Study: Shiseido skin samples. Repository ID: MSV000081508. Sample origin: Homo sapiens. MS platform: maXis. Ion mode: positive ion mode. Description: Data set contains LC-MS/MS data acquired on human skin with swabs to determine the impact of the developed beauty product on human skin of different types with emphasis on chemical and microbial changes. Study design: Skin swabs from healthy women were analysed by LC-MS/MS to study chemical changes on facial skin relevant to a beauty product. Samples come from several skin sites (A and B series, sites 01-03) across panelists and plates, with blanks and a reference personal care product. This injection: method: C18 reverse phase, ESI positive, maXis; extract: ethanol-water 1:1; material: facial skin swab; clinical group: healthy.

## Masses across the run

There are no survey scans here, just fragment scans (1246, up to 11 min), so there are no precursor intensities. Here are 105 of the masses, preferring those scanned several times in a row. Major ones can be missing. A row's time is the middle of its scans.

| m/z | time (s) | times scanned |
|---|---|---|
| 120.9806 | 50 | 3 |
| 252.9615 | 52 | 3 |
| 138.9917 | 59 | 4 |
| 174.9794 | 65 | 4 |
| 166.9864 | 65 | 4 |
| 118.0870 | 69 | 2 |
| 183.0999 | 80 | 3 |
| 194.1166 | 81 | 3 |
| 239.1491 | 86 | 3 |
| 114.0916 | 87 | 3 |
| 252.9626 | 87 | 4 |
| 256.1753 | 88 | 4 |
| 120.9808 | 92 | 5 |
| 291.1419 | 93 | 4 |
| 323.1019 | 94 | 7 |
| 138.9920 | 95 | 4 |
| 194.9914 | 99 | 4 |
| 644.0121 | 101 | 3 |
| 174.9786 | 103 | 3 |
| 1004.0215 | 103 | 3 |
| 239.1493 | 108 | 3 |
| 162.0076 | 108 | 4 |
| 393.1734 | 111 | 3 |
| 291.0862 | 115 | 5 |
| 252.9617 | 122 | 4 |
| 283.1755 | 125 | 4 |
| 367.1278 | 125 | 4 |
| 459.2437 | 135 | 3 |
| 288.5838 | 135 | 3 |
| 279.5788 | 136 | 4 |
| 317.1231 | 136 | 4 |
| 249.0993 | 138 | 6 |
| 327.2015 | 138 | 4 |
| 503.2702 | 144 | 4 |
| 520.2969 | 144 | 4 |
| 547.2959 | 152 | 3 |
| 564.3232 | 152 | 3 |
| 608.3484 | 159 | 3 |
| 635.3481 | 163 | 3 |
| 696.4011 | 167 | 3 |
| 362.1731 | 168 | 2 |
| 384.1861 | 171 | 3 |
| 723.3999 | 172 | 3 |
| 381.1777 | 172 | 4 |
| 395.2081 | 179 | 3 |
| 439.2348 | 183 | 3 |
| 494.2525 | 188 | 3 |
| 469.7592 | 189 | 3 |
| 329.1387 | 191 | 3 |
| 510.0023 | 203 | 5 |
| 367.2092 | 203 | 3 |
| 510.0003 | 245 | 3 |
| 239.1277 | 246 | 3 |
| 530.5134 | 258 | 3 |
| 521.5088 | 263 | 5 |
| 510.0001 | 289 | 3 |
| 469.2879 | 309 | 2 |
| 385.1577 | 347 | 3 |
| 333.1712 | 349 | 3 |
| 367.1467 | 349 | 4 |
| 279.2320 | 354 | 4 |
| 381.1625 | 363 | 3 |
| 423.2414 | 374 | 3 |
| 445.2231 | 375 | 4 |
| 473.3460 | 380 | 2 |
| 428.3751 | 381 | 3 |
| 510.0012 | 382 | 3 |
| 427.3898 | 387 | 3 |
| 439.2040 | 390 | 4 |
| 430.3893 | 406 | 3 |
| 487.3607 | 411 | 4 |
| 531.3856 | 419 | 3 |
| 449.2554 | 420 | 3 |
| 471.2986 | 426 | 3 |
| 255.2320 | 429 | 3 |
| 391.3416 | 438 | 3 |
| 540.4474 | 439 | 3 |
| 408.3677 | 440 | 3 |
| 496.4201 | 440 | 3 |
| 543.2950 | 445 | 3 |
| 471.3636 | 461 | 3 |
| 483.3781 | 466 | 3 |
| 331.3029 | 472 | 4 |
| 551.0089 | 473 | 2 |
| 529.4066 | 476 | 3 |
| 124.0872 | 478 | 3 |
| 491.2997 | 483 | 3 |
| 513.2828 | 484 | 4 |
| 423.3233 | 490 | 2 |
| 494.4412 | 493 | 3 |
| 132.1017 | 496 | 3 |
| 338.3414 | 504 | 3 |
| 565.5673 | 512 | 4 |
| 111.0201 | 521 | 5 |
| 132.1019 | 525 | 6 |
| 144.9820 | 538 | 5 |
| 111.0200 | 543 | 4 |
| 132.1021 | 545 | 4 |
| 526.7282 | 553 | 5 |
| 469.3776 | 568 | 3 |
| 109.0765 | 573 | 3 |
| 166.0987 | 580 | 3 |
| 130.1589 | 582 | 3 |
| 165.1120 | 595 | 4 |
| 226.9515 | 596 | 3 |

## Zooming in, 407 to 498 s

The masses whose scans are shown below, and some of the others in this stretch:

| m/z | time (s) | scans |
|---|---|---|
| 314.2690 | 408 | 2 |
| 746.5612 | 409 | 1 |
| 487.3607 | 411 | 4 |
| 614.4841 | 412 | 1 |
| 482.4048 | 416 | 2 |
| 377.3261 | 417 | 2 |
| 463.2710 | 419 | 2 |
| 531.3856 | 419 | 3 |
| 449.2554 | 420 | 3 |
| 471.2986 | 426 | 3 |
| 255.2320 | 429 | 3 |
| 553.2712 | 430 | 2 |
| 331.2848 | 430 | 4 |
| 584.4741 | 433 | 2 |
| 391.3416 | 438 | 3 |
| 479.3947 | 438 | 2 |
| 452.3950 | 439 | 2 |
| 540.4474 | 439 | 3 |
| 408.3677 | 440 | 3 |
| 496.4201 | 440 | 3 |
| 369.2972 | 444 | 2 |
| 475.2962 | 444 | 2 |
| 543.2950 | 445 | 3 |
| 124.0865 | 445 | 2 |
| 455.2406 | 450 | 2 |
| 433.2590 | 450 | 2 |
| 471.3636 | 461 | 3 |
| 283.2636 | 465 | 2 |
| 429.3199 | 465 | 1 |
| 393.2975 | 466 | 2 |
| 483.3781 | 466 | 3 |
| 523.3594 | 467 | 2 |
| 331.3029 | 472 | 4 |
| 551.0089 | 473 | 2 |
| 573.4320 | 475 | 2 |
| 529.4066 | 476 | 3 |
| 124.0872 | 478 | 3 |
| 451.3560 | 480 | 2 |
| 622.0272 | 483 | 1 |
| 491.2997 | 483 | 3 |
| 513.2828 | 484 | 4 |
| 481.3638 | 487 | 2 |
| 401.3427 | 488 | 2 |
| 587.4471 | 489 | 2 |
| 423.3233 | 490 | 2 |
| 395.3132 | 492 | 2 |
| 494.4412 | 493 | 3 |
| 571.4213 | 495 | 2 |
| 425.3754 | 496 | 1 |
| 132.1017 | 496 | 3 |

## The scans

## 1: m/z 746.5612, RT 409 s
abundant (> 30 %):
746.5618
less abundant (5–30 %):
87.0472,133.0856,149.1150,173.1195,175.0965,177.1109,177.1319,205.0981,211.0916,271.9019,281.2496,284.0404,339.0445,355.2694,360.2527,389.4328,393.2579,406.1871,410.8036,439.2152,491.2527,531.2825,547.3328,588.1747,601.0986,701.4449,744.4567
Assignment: Ion formula probably C37H80NO13+. The call may need more than this one scan.

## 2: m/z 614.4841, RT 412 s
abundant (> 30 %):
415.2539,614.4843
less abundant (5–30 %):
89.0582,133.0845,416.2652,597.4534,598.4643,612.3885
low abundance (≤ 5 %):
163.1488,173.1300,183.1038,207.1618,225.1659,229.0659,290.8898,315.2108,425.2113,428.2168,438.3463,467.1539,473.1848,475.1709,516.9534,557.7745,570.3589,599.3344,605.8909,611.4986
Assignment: Ion formula probably C31H68NO10+.
Peak assignments: 89.0582 C4H9O2+; 133.0845 C6H13O3+; 163.1488 C12H19+; 225.1659 C17H21+; 415.2539 C18H39O10+; 438.3463 C22H48NO7+; 597.4534 C31H65O10+; 614.4843 C31H68NO10+ (precursor)
Possible structures for C31H64O10 [M+NH4]+ (probability): CCCCCCCCCCCCCOCCOCCOCCOCCOCCOCCOCCOCCOCCO (0.18); other (0.82)

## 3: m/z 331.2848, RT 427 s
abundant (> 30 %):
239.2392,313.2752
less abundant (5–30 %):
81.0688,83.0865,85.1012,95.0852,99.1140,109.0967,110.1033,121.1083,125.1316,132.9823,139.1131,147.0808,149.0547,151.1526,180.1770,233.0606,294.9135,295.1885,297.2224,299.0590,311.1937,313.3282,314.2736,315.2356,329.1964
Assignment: Ion C19H39O4+, likely [M+H]+ of C19H38O4; structure open.
Peak assignments: 81.0688 C6H9+; 83.0865 C6H11+; 85.1012 C6H13+; 95.0852 C7H11+; 125.1316 C9H17+; 139.1131 C9H15O+; 239.2392 C16H31O+; 313.2752 C19H37O3+

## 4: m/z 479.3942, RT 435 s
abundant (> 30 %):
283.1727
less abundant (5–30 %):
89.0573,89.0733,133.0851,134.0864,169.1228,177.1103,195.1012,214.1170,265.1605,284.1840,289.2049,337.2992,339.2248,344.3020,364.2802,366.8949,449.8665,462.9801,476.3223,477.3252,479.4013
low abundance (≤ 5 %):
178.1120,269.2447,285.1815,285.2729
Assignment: Ion C26H55O7+, likely [M+H]+ of C26H54O7; structure open.
Peak assignments: 169.1228 C10H17O2+; 195.1012 C11H15O3+; 283.1727 C12H27O7+
Possible structures for C26H54O7 [M+H]+ (probability): 3,6,9,12,15,18-Hexaoxadotriacontan-1-ol, CCCCCCCCCCCCCCOCCOCCOCCOCCOCCOCCO (0.29); CCCCCCCCCCCCCCC(O)COCCOCCOCCOCCOCCO (0.04); other (0.67)

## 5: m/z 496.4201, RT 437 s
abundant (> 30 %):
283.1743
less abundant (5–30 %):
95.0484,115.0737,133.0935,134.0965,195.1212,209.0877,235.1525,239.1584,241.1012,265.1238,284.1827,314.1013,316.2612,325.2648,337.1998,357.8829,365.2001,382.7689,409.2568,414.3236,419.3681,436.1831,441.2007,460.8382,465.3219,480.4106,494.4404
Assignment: Comes out with scan 4, and the two masses fit one molecule, C26H54O7, as [M+H]+ there and [M+NH4]+ here. [M+NH4]+ of C26H54O7; a weak lead is 3,6,9,12,15,18-Hexaoxadotriacontan-1-ol, CCCCCCCCCCCCCCOCCOCCOCCOCCOCCOCCO or something close to it. This scan alone may not settle the call.
Peak assignments: 95.0484 C6H7O+; 115.0737 C6H11O2+; 195.1212 C8H19O5+; 235.1525 C11H23O5+; 283.1743 C12H27O7+

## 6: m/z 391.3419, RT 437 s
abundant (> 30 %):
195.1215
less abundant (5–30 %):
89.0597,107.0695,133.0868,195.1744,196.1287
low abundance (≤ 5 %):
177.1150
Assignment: [M+H]+ of C22H46O5; a weak lead is 2-[2-[2-(2-tetradecoxyethoxy)ethoxy]ethoxy]ethanol, CCCCCCCCCCCCCCOCCOCCOCCOCCO or something close to it. Class: Organooxygen compounds.
Peak assignments: 107.0695 C4H11O3+; 195.1215 C8H19O5+; 195.1744 C13H23O+

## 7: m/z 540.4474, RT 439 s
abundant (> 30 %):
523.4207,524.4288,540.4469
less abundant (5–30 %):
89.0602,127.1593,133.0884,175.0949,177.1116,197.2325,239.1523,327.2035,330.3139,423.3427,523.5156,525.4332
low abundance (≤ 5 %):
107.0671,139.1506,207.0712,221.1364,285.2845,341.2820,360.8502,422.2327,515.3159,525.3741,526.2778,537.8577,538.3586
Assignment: Composition C28H62NO8+; not identified further. Class: Organooxygen compounds. This scan alone may not settle the call.
Peak assignments: 175.0949 C8H15O4+; 327.2035 C14H31O8+; 423.3427 C26H47O4+; 523.4207 C28H59O8+; 540.4469 C28H62NO8+ (precursor)

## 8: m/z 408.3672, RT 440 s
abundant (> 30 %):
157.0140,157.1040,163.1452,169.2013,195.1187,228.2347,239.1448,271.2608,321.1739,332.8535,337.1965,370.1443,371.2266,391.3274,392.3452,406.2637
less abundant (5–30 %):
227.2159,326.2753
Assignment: Appears at about the same time as scan 6, and the two masses fit one molecule, C22H46O5, as [M+H]+ there and [M+NH4]+ here. So this ion is probably C22H50NO5+.

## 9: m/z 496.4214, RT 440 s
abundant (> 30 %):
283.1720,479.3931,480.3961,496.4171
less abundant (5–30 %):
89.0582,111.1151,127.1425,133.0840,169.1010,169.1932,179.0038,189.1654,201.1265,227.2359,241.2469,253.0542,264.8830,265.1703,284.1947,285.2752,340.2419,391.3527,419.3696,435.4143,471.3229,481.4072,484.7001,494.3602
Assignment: Comes out with scan 4, and the two masses fit one molecule, C26H54O7, as [M+H]+ there and [M+NH4]+ here. [M+NH4]+ of C26H54O7; a weak lead is 3,6,9,12,15,18-Hexaoxadotriacontan-1-ol, CCCCCCCCCCCCCCOCCOCCOCCOCCOCCOCCO or something close to it. This scan alone may not settle the call.
Peak assignments: 111.1151 C8H15+; 169.1010 C13H13+; 169.1932 C12H25+; 189.1654 C14H21+; 201.1265 C14H17O+; 227.2359 C15H31O+; 419.3696 C24H51O5+; 479.3931 C26H55O7+; 496.4171 C26H58NO7+ (precursor)

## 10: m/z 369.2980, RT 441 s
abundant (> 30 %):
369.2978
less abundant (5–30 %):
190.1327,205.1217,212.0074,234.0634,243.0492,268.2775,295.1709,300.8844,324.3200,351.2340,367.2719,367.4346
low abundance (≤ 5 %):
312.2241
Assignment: Ion formula probably C22H41O4+. This scan alone may not settle the call.

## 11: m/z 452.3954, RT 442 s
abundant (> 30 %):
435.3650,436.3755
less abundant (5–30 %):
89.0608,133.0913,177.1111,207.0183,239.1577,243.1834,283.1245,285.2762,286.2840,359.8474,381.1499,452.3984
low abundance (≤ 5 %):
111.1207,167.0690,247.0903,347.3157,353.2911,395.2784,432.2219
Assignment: Ion C24H54NO6+, likely [M+NH4]+ of C24H50O6; structure open. This scan alone may not settle the call.
Peak assignments: 347.3157 C20H43O4+; 435.3650 C24H51O6+; 452.3984 C24H54NO6+ (precursor)
Possible structures for C24H50O6 [M+NH4]+ (probability): CCCCCCCCCCCCCCOCCOCCOCCOCCOCCO (0.47); other (0.53)

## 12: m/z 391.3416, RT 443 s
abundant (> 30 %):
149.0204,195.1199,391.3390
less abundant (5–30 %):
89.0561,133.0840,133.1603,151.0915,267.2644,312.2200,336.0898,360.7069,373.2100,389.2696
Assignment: Ion formula probably C22H47O5+. This scan alone may not settle the call. Some main peaks are unassigned, so the spectrum may be mixed.

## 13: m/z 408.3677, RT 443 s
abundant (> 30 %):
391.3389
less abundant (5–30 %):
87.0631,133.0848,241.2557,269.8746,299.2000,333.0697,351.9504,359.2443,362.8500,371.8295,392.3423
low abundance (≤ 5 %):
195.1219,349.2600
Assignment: Elutes with scan 6, and the two masses fit one molecule, C22H46O5, as [M+H]+ there and [M+NH4]+ here. [M+NH4]+ of C22H46O5; a weak lead is 2-[2-[2-(2-tetradecoxyethoxy)ethoxy]ethoxy]ethanol, CCCCCCCCCCCCCCOCCOCCOCCOCCO or something close to it. This scan alone may not settle the call.
Peak assignments: 195.1219 C8H19O5+; 391.3389 C22H47O5+

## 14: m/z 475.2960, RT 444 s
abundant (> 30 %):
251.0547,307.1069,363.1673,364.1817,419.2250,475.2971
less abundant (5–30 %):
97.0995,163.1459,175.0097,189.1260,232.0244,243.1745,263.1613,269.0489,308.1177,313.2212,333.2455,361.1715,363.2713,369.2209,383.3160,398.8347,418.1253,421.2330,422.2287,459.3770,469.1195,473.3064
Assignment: Composition C28H44O4P+; not identified further. This scan alone may not settle the call.

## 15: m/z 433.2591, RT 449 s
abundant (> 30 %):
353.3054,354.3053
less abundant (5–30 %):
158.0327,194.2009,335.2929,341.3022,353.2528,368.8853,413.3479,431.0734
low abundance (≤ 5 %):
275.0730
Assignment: Ion formula probably C20H42NaO6S+.
Peak assignments: 335.2929 C20H40NaO2+; 353.2528 C19H38NaO2S+; 353.3054 C20H42NaO3+
Possible structures for C20H42O6S [M+Na]+ (probability): 2-(2-hexadecoxyethoxy)ethyl hydrogen sulfate, CCCCCCCCCCCCCCCCOCCOCCOS(=O)(=O)O (0.46); other (0.54)

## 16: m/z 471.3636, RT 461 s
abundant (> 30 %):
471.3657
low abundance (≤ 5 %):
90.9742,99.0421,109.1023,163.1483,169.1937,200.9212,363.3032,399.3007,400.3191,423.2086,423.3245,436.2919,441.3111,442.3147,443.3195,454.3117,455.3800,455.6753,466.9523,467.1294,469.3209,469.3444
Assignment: Fragments with one fitting formula: 169.1937 C12H25+, 109.1023 C8H13+. No confident formula. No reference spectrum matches.

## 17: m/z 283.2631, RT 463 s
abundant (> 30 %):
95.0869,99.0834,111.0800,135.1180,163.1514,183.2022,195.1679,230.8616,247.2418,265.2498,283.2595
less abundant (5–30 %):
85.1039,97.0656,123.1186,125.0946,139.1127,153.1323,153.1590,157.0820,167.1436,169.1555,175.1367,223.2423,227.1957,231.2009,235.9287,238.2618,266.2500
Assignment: Precursor loses 2 H2O to 247.2418, C2H4O2 to 223.2423. Tentative formulas, best first: C18H35O2+, score 0.73. Top candidate: [M+H]+ of C18H34O2. Under C18H35O2+: fragments: 265.2498 C18H33O+, 247.2418 C18H31+, 223.2423 C16H31+, 167.1436 C11H19O+, 139.1127 C9H15O+, 135.1180 C10H15+, 125.0946 C8H13O+, 123.1186 C9H15+, 111.0800 C7H11O+, 97.0656 C6H9O+, 95.0869 C7H11+. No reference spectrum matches.

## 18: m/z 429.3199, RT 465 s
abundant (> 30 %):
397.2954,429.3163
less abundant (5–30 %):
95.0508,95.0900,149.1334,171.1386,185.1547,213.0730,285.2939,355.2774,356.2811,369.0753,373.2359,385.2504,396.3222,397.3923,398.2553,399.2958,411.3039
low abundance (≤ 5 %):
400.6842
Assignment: Precursor loses CH4O to 397.2954. Fragments with one fitting formula: 149.1334 C11H17+, 95.0508 C6H7O+. No confident formula. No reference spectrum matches.

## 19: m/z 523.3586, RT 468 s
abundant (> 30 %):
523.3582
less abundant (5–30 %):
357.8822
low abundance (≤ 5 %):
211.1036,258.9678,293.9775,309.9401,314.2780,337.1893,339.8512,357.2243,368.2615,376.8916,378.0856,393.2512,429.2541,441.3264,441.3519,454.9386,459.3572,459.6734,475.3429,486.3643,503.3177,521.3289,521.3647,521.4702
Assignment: Composition C28H52NaO7+; not identified further. Another ion of the same compound would help confirm this.

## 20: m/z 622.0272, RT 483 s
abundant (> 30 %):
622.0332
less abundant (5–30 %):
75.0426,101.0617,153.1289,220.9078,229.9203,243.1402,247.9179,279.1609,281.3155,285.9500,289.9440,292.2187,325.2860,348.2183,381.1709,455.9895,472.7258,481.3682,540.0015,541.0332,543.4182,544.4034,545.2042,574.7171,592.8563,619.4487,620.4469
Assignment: Fragments with one fitting formula: 101.0617 C5H9O2+, 75.0426 C3H7O2+. No confident formula. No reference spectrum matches.

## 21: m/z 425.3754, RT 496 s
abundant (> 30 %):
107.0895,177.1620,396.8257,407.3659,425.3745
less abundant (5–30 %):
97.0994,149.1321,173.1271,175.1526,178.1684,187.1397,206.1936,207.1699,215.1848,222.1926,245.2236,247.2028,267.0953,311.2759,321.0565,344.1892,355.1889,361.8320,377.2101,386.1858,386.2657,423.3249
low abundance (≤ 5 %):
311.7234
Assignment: Precursor loses H2O to 407.3659. Fragments with one fitting formula: 97.0994 C7H13+. No confident formula. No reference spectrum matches.

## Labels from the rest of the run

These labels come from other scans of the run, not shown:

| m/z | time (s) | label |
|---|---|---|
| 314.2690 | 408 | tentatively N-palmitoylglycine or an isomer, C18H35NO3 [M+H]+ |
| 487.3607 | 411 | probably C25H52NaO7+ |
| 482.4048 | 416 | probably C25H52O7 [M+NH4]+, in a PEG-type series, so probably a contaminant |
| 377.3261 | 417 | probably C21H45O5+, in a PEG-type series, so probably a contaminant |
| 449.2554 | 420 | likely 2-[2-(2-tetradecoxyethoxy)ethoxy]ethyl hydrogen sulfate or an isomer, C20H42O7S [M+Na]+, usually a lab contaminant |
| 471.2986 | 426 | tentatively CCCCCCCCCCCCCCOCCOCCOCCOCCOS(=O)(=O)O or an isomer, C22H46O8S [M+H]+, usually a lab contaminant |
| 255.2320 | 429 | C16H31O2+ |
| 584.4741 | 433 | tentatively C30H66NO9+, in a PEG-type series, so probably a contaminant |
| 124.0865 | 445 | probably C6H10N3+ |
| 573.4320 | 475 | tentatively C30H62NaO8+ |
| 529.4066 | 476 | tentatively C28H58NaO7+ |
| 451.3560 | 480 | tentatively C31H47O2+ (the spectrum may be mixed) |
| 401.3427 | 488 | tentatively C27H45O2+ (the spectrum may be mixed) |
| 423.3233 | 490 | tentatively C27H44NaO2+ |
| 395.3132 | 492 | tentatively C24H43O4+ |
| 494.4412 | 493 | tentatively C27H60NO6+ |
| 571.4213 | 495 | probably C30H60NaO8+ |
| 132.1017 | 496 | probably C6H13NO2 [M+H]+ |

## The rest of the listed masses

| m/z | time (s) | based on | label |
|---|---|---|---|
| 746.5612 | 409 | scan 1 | tentatively C37H80NO13+ |
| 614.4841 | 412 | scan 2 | tentatively C31H68NO10+ |
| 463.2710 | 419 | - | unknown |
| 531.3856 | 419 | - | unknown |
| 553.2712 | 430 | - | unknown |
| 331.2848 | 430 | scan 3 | probably C19H38O4 [M+H]+ |
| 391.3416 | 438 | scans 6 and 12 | tentatively 2-[2-[2-(2-tetradecoxyethoxy)ethoxy]ethoxy]ethanol or an isomer, C22H46O5 [M+H]+, usually a lab contaminant |
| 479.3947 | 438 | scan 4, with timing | probably [M+H]+ of the molecule that gives 496.4201 (tentatively 3,6,9,12,15,18-Hexaoxadotriacontan-1-ol or an isomer), usually a lab contaminant |
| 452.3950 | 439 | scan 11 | probably C24H50O6 [M+NH4]+, in a PEG-type series, so probably a contaminant |
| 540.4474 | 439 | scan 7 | probably C28H62NO8+, in a PEG-type series, so probably a contaminant |
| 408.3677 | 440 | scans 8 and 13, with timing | probably [M+NH4]+ of the molecule that gives 391.3416 (C22H46O5), usually a lab contaminant |
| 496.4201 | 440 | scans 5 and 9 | tentatively 3,6,9,12,15,18-Hexaoxadotriacontan-1-ol or an isomer, C26H54O7 [M+NH4]+, usually a lab contaminant |
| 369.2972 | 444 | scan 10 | tentatively C22H41O4+ |
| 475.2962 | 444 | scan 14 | probably C28H44O4P+ |
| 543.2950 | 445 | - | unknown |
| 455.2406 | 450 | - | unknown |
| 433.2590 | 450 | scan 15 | tentatively C20H42NaO6S+ |
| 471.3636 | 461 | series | likely an ethoxylated polymer, in a series with steps of C2H4O |
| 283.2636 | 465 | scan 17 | unknown |
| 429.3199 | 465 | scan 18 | unknown |
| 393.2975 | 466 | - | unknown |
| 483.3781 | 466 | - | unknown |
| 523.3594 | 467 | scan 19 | probably C28H52NaO7+ |
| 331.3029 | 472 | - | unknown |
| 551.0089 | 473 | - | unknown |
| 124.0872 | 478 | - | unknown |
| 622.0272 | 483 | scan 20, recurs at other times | unknown (perhaps background, or a peak's tail) |
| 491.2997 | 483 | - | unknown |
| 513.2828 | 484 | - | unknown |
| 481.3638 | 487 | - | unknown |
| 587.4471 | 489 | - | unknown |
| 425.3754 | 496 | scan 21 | unknown |

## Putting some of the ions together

- At 438 s, 2 masses probably come from one molecule, tentatively 2-[2-[2-(2-tetradecoxyethoxy)ethoxy]ethoxy]ethanol or an isomer (C22H46O5), usually a lab contaminant: 391.3416 [M+H]+ and 408.3677 [M+NH4]+.
- At 440 s, 2 masses probably come from one molecule, tentatively 3,6,9,12,15,18-Hexaoxadotriacontan-1-ol or an isomer (C26H54O7), usually a lab contaminant: 496.4201 [M+NH4]+ and 479.3947 [M+H]+.